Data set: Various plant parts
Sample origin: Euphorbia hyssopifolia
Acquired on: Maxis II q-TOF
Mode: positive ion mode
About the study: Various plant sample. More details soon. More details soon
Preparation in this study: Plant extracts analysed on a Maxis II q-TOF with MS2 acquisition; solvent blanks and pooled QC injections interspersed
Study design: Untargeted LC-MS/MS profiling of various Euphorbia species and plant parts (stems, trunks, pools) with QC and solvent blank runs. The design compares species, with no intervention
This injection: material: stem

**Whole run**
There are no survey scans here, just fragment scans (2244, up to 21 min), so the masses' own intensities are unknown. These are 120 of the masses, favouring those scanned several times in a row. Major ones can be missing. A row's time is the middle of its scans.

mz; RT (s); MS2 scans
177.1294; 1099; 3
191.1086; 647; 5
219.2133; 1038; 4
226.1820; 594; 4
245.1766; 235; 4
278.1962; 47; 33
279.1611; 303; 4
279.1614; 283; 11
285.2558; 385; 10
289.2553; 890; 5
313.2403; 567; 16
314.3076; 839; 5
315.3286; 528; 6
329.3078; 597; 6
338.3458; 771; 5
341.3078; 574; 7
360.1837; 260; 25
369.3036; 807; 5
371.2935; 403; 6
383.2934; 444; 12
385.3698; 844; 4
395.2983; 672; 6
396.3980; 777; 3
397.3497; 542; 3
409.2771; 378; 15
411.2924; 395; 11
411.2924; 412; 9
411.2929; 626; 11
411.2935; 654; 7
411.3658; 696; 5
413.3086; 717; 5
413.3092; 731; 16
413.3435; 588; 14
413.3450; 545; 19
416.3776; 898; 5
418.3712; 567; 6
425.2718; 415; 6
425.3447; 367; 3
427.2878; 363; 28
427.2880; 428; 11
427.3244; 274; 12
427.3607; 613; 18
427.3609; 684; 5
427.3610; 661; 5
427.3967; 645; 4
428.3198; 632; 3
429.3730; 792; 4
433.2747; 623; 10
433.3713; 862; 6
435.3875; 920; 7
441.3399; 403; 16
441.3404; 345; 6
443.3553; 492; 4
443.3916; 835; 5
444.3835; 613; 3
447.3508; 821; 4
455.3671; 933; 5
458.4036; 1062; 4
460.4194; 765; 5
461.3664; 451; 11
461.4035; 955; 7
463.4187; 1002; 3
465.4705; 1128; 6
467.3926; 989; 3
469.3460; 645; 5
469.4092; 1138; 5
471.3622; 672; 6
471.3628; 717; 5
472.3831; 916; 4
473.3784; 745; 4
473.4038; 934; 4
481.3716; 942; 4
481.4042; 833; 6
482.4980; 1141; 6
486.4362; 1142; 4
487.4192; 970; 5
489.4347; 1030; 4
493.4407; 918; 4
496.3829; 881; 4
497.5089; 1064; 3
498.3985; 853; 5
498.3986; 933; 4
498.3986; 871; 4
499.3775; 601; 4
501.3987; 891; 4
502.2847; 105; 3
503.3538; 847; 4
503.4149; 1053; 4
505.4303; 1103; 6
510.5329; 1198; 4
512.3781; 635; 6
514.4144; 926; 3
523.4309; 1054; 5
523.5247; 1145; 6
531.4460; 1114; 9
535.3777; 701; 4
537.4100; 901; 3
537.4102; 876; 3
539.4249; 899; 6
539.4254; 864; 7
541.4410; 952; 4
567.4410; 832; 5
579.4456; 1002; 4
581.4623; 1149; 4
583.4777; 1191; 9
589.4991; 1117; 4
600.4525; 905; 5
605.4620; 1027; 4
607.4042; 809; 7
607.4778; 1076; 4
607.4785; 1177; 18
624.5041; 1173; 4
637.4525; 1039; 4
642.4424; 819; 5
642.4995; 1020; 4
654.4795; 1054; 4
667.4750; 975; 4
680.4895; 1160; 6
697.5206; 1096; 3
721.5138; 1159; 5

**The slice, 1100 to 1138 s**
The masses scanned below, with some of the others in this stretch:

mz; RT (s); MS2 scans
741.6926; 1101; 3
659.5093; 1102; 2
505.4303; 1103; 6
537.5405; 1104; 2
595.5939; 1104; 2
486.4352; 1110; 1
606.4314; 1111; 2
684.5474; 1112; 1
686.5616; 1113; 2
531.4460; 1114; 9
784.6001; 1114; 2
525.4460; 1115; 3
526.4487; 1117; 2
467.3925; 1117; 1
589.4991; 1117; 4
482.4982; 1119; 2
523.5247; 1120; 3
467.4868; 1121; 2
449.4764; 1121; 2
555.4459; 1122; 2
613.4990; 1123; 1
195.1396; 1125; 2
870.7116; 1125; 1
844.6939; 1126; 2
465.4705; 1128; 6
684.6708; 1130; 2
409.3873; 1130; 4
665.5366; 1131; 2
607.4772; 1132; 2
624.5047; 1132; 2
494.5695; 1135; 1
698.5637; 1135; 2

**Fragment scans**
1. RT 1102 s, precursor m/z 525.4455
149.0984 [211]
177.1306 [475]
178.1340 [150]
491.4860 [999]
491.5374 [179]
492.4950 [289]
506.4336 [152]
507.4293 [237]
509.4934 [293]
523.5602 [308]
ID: Losses from the precursor: H2O to 507.4293.

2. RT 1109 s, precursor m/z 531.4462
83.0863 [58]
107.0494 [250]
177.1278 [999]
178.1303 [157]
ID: Ranked ion formulas (unconfirmed): C34H59O4+ 0.84. Top candidate: [M+H]+ of C34H58O4. Under C34H59O4+: peaks explained: 177.1278 C12H17O+, 107.0494 C7H7O+, 83.0863 C6H11+.

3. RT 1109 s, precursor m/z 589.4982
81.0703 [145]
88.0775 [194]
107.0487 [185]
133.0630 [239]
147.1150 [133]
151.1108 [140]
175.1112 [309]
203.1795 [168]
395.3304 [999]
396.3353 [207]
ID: By mass alone: 81.0703 C6H9+.

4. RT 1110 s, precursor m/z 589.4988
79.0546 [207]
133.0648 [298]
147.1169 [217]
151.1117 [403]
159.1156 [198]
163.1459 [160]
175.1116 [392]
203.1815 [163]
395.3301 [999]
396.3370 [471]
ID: By mass alone: 79.0546 C6H7+. Ranked ion formulas (unconfirmed): C39H66NaO2+ 0.09.

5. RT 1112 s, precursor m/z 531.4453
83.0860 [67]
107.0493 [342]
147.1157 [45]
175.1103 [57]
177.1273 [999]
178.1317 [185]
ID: By mass alone: 107.0493 C7H7O+, 83.0860 C6H11+.

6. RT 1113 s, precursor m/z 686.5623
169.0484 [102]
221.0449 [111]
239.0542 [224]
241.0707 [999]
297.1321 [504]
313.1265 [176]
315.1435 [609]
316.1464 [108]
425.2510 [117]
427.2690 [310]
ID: Best ion formula, uncertain: C39H76NO8+. Confidence 0.59.
Fragment ions: m/z 221.0449 C11H9O5+; m/z 239.0542 C11H11O6+; m/z 241.0707 C11H13O6+; m/z 315.1435 C15H23O7+

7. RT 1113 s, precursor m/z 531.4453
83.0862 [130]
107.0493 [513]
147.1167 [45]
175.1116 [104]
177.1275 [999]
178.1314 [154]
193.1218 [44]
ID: Ranked ion formulas (unconfirmed): C34H59O4+ 0.87. Top candidate: [M+H]+ of C34H58O4. Under C34H59O4+: fragments: 193.1218 C12H17O2+, 177.1275 C12H17O+, 175.1116 C12H15O+, 107.0493 C7H7O+, 83.0862 C6H11+.

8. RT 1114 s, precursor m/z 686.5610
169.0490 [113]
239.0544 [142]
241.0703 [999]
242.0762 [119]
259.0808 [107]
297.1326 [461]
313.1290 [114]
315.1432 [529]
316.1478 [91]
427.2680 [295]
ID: Best ion formula, uncertain: C39H76NO8+. Confidence 0.59.
Fragment ions: m/z 169.0490 C8H9O4+; m/z 239.0544 C11H11O6+; m/z 241.0703 C11H13O6+; m/z 259.0808 C11H15O7+; m/z 297.1326 C15H21O6+; m/z 313.1290 C15H21O7+; m/z 315.1432 C15H23O7+

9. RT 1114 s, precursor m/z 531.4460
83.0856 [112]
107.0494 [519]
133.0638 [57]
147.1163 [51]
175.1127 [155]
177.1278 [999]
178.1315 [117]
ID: Ranked ion formulas (unconfirmed): C34H59O4+ 0.90. Top candidate: [M+H]+ of C34H58O4. Under C34H59O4+: fragments: 177.1278 C12H17O+, 175.1127 C12H15O+, 107.0494 C7H7O+, 83.0856 C6H11+.

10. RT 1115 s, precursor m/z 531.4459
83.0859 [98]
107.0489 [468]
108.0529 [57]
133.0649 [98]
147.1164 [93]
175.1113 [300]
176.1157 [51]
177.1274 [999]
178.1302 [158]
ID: Best formula C34H58O4 as [M+H]+; not identified further.
Fragment ions: m/z 83.0859 C6H11+; m/z 107.0489 C7H7O+; m/z 133.0649 C9H9O+; m/z 175.1113 C12H15O+; m/z 177.1274 C12H17O+

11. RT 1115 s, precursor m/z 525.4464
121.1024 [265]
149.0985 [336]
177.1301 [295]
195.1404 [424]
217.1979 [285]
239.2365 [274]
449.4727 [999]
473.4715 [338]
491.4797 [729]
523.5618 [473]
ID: Unknown.

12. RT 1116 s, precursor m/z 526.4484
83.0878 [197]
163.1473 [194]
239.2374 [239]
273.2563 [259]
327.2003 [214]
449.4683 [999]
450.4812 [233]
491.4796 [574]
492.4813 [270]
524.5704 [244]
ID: No annotation.

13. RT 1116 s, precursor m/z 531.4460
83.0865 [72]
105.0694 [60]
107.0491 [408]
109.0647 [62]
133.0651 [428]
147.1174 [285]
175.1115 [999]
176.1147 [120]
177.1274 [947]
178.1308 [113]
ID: Ranked ion formulas (unconfirmed): C34H59O4+ 0.86. Top candidate: [M+H]+ of C34H58O4. Under C34H59O4+: fragment formulas: 177.1274 C12H17O+, 175.1115 C12H15O+, 133.0651 C9H9O+, 109.0647 C7H9O+, 107.0491 C7H7O+, 105.0694 C8H9+, 83.0865 C6H11+.

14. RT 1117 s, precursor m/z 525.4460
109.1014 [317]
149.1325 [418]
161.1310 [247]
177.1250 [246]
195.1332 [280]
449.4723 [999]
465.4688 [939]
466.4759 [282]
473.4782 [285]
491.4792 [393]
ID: Best ion formula, uncertain: C34H57N2O2+. Another ion of the same compound would help confirm this. Much of the strong signal is not assigned to this ion.

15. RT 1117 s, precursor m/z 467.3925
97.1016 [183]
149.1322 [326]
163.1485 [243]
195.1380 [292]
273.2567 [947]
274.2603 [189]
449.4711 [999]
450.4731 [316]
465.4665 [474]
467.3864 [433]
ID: Likely formula C32H52O3 ([M+H-H2O]+, ion C32H51O2+). Confidence 0.78. Likely class: Prenol lipids. A better scan would help confirm this.
Fragment ions: m/z 97.1016 C7H13+; m/z 163.1485 C12H19+; m/z 195.1380 C12H19O2+; m/z 273.2567 C20H33+; m/z 467.3864 precursor

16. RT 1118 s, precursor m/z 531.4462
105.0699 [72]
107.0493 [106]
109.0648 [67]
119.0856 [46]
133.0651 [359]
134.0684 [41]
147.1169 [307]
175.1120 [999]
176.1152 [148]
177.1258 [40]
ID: Best ion formula, uncertain: C34H59O4+. Another ion of the same compound would help confirm this. Confidence 0.55.
Fragment ions: m/z 105.0699 C8H9+; m/z 107.0493 C7H7O+; m/z 109.0648 C7H9O+; m/z 119.0856 C9H11+; m/z 133.0651 C9H9O+; m/z 175.1120 C12H15O+

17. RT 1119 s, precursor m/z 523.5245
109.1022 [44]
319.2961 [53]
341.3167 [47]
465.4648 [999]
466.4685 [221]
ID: Composition C33H67N2O2+; not identified further. Another ion of the same compound would help confirm this.

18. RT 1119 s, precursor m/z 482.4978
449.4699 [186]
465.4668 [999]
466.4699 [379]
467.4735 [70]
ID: Likely formula C31H60O2 ([M+NH4]+, ion C31H64NO2+). Confidence 0.77.
Fragment ions: m/z 465.4668 C31H61O2+ loss of NH3
Structure candidates for C31H60O2 [M+NH4]+, most likely first: 12,14-Hentriacontanedione, CCCCCCCCCCCCCCCCCC(=O)CC(=O)CCCCCCCCCCC (8%); hentriacontane-2,20-dione, CCCCCCCCCCCC(=O)CCCCCCCCCCCCCCCCCC(C)=O (5%); hentriacontane-2,18-dione, CCCCCCCCCCCCCC(=O)CCCCCCCCCCCCCCCC(C)=O (3%); something else (84%)

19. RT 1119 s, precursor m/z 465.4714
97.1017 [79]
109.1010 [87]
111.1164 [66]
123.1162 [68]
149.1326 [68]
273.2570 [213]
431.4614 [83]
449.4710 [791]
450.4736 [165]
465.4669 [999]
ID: Composition C31H61O2+; not identified further. Another ion of the same compound would help confirm this.

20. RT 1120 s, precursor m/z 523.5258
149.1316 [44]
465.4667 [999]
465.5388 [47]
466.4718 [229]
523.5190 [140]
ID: Best ion formula, uncertain: C33H67N2O2+. Another ion of the same compound would help confirm this. Confidence 0.63.
Fragment ions: m/z 465.4667 C31H61O2+ loss of C2H6N2; m/z 523.5190 precursor

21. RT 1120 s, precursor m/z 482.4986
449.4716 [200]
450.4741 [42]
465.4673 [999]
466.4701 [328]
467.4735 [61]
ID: Likely formula C31H60O2 ([M+NH4]+, ion C31H64NO2+). Confidence 0.77.
Fragment ions: m/z 465.4673 C31H61O2+ loss of NH3
Structure candidates for C31H60O2 [M+NH4]+, most likely first: 12,14-Hentriacontanedione, CCCCCCCCCCCCCCCCCC(=O)CC(=O)CCCCCCCCCCC (8%); hentriacontane-2,20-dione, CCCCCCCCCCCC(=O)CCCCCCCCCCCCCCCCCC(C)=O (5%); hentriacontane-2,18-dione, CCCCCCCCCCCCCC(=O)CCCCCCCCCCCCCCCC(C)=O (3%); something else (84%)

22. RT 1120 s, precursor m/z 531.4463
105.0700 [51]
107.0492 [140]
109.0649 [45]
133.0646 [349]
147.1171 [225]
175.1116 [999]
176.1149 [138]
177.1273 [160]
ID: Best ion formula, uncertain: C34H59O4+. Another ion of the same compound would help confirm this. Confidence 0.52.
Fragment ions: m/z 105.0700 C8H9+; m/z 107.0492 C7H7O+; m/z 109.0649 C7H9O+; m/z 133.0646 C9H9O+; m/z 175.1116 C12H15O+; m/z 177.1273 C12H17O+

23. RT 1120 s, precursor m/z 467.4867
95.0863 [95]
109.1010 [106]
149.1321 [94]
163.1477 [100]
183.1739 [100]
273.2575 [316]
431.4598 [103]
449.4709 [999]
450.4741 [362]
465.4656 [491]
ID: Tentatively 11-hydroxyhentriacontan-16-one, CCCCCCCCCCCCCCCC(=O)CCCCC(O)CCCCCCCCCC or a related isomer (C31H62O2, [M+H]+). Confidence 0.50. Likely class: Fatty Acyls.
Fragment ions: m/z 95.0863 C7H11+; m/z 109.1010 C8H13+; m/z 163.1477 C12H19+; m/z 183.1739 C12H23O+; m/z 431.4598 C31H59+ loss of 2 H2O; m/z 449.4709 C31H61O+ loss of H2O

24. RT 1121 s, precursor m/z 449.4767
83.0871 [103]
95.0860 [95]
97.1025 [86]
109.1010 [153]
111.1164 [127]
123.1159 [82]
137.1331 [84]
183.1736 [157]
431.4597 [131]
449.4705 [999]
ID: Comes out with scan 23, and together they fit one molecule, C31H62O2, as [M+H]+ there and [M+H-H2O]+ here. That would make the ion C31H61O+.
Fragment ions: m/z 95.0860 C7H11+; m/z 109.1010 C8H13+; m/z 111.1164 C8H15+; m/z 137.1331 C10H17+; m/z 183.1736 C12H23O+; m/z 431.4597 C31H59+ loss of H2O; m/z 449.4705 precursor
Structure candidates for C31H60O [M+H]+, most likely first: CCCCCCCCC=CCCCCCCCCCCCC(=O)CCCCCCCCC (in silico) (7%); hentriacont-22-en-14-one, CCCCCCCCC=CCCCCCCCC(=O)CCCCCCCCCCCCC (3%); something else (90%)

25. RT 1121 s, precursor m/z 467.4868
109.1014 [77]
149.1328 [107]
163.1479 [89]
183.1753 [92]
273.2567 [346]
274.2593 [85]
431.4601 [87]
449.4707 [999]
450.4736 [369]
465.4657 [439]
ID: Tentatively 11-hydroxyhentriacontan-16-one, CCCCCCCCCCCCCCCC(=O)CCCCC(O)CCCCCCCCCC or a related isomer (C31H62O2, [M+H]+).

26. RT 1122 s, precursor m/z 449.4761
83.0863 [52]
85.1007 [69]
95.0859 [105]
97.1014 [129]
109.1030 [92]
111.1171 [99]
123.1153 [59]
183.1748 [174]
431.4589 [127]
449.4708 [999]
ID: Appears at about the same time as scan 23, and the two masses fit one molecule, C31H62O2, as [M+H]+ there and [M+H-H2O]+ here. That would make the ion C31H61O+.
Fragment ions: m/z 83.0863 C6H11+; m/z 85.1007 C6H13+; m/z 95.0859 C7H11+; m/z 97.1014 C7H13+; m/z 111.1171 C8H15+; m/z 183.1748 C12H23O+; m/z 449.4708 precursor
Structure candidates for C31H60O [M+H]+, most likely first: CCCCCCCCC=CCCCCCCCCCCCC(=O)CCCCCCCCC (in silico) (7%); hentriacont-22-en-14-one, CCCCCCCCC=CCCCCCCCC(=O)CCCCCCCCCCCCC (3%); something else (90%)

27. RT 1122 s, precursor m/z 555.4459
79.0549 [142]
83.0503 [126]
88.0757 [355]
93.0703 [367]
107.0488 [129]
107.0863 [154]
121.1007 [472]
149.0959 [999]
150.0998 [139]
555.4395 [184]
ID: By mass alone: 107.0863 C8H11+, 93.0703 C7H9+, 88.0757 C4H10NO+, 79.0549 C6H7+.

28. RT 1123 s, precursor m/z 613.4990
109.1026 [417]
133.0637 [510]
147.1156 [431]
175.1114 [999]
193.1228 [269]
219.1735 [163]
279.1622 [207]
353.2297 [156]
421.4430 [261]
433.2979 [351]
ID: Unassigned.

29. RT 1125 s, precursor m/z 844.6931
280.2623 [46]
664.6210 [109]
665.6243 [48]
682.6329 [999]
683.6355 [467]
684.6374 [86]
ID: Likely formula C48H93NO10 ([M+H]+, ion C48H94NO10+). Confidence 0.94. Likely class: Sphingolipids.
Fragment ions: m/z 682.6329 C42H84NO5+

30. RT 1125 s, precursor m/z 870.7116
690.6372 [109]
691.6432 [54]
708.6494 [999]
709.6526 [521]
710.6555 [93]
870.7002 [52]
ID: Likely formula C50H95NO10 ([M+H]+, ion C50H96NO10+). Confidence 0.78.
Fragment ions: m/z 690.6372 C44H84NO4+; m/z 708.6494 C44H86NO5+; m/z 709.6526 C48H85O3+; m/z 870.7002 precursor

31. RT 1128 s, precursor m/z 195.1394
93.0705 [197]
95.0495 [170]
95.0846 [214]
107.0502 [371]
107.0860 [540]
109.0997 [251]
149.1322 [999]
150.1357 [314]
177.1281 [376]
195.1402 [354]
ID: Best ion formula, uncertain: C12H19O2+. The call may need more than this one scan. Confidence 0.82.
Fragment ions: m/z 93.0705 C7H9+; m/z 95.0495 C6H7O+; m/z 107.0502 C7H7O+ loss of C5H12O; m/z 107.0860 C8H11+ loss of C4H8O2; m/z 177.1281 C12H17O+ loss of H2O; m/z 195.1402 precursor

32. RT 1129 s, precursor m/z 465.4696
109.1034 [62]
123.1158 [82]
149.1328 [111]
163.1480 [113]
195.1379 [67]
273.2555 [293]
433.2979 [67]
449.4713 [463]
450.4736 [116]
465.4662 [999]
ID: Best ion formula, uncertain: C31H61O2+. Another ion of the same compound would help confirm this.

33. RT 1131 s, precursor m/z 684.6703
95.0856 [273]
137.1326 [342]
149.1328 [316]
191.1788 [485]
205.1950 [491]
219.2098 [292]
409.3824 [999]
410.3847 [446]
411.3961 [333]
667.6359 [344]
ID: Likely formula C46H82O2 ([M+NH4]+, ion C46H86NO2+).

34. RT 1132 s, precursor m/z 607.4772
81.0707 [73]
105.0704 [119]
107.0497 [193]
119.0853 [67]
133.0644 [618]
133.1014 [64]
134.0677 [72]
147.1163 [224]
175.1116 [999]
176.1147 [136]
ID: Best ion formula, uncertain: C40H63O4+. Another ion of the same compound would help confirm this. Confidence 0.58.
Fragment ions: m/z 81.0707 C6H9+; m/z 105.0704 C8H9+; m/z 107.0497 C7H7O+; m/z 119.0853 C9H11+; m/z 133.0644 C9H9O+; m/z 133.1014 C10H13+; m/z 175.1116 C12H15O+

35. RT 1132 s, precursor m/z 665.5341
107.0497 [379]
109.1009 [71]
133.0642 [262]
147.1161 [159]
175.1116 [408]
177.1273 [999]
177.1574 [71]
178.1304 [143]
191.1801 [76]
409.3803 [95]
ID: By mass alone: 109.1009 C8H13+, 107.0497 C7H7O+.

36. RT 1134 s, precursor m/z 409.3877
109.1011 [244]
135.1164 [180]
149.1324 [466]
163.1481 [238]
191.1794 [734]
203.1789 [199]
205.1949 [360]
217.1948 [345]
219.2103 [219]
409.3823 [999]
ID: Composition C30H49+; not identified further. Confidence 1.00.
Fragment ions: m/z 109.1011 C8H13+; m/z 135.1164 C10H15+; m/z 163.1481 C12H19+; m/z 191.1794 C14H23+; m/z 203.1789 C15H23+; m/z 205.1949 C15H25+; m/z 217.1948 C16H25+; m/z 219.2103 C16H27+; m/z 409.3823 precursor
Structure candidates, most likely first: beta-amyrin, CC1(C)CCC2(C)CCC3(C)C(=CCC4C5(C)CCC(O)C(C)(C)C5CCC43C)C2C1 as [M+H-H2O]+ (7%); Dammarenediol II, CC(C)=CCCC(C)(O)C1CCC2(C)C1CCC1C3(C)CCC(O)C(C)(C)C3CCC12C as [M+H-2H2O]+ (6%); something else (87%)

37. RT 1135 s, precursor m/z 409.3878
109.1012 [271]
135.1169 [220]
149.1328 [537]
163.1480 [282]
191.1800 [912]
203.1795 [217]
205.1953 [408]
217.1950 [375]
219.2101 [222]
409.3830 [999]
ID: Composition C30H49+; not identified further. Confidence 1.00.
Fragment ions: m/z 109.1012 C8H13+; m/z 135.1169 C10H15+; m/z 163.1480 C12H19+; m/z 191.1800 C14H23+; m/z 203.1795 C15H23+; m/z 205.1953 C15H25+; m/z 217.1950 C16H25+; m/z 219.2101 C16H27+; m/z 409.3830 precursor
Structure candidates, most likely first: beta-amyrin, CC1(C)CCC2(C)CCC3(C)C(=CCC4C5(C)CCC(O)C(C)(C)C5CCC43C)C2C1 as [M+H-H2O]+ (7%); Dammarenediol II, CC(C)=CCCC(C)(O)C1CCC2(C)C1CCC1C3(C)CCC(O)C(C)(C)C3CCC12C as [M+H-2H2O]+ (6%); something else (87%)

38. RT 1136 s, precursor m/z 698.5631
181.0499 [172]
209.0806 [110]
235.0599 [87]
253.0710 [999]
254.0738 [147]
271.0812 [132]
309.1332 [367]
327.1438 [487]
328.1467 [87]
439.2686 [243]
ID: Likely formula C40H72O8 ([M+NH4]+, ion C40H76NO8+). Confidence 0.85.
Fragment ions: m/z 181.0499 C9H9O4+; m/z 209.0806 C11H13O4+; m/z 235.0599 C12H11O5+; m/z 253.0710 C12H13O6+; m/z 271.0812 C12H15O7+; m/z 309.1332 C16H21O6+; m/z 327.1438 C16H23O7+

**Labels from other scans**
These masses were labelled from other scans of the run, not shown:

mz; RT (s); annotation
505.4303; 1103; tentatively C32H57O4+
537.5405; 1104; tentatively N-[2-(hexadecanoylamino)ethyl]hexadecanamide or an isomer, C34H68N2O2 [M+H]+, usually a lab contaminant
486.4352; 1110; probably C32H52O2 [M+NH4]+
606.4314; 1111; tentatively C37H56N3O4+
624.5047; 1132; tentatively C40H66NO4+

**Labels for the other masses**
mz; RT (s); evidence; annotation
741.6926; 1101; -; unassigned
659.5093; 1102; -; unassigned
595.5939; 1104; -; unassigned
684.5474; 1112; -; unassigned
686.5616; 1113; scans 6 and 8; tentatively C39H76NO8+
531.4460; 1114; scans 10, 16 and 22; probably C34H58O4 [M+H]+
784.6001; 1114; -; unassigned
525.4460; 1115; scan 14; tentatively C34H57N2O2+ (the spectrum may be mixed)
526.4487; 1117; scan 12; unassigned
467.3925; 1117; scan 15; probably C32H52O3 [M+H-H2O]+
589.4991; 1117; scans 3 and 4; unassigned
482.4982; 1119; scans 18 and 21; probably C31H60O2 [M+NH4]+
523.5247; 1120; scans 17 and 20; probably C33H67N2O2+
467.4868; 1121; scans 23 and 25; tentatively 11-hydroxyhentriacontan-16-one or an isomer, C31H62O2 [M+H]+
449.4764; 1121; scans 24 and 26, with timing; probably [M+H-H2O]+ of the molecule that gives 467.4868 (tentatively 11-hydroxyhentriacontan-16-one or an isomer)
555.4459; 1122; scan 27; unassigned
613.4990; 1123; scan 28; unassigned
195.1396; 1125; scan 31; tentatively C12H19O2+
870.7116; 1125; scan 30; probably C50H95NO10 [M+H]+
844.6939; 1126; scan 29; probably C48H93NO10 [M+H]+
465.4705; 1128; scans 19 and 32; probably C31H61O2+
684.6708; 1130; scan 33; probably C46H82O2 [M+NH4]+
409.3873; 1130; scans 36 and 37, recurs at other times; C30H49+ (perhaps background, or a peak's tail)
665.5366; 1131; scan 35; unassigned
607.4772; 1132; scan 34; tentatively C40H63O4+
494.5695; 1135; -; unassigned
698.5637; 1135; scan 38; probably C40H72O8 [M+NH4]+

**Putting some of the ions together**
- At 1121 s, 2 masses probably come from one molecule, tentatively 11-hydroxyhentriacontan-16-one or an isomer (C31H62O2): 467.4868 [M+H]+ and 449.4764 [M+H-H2O]+.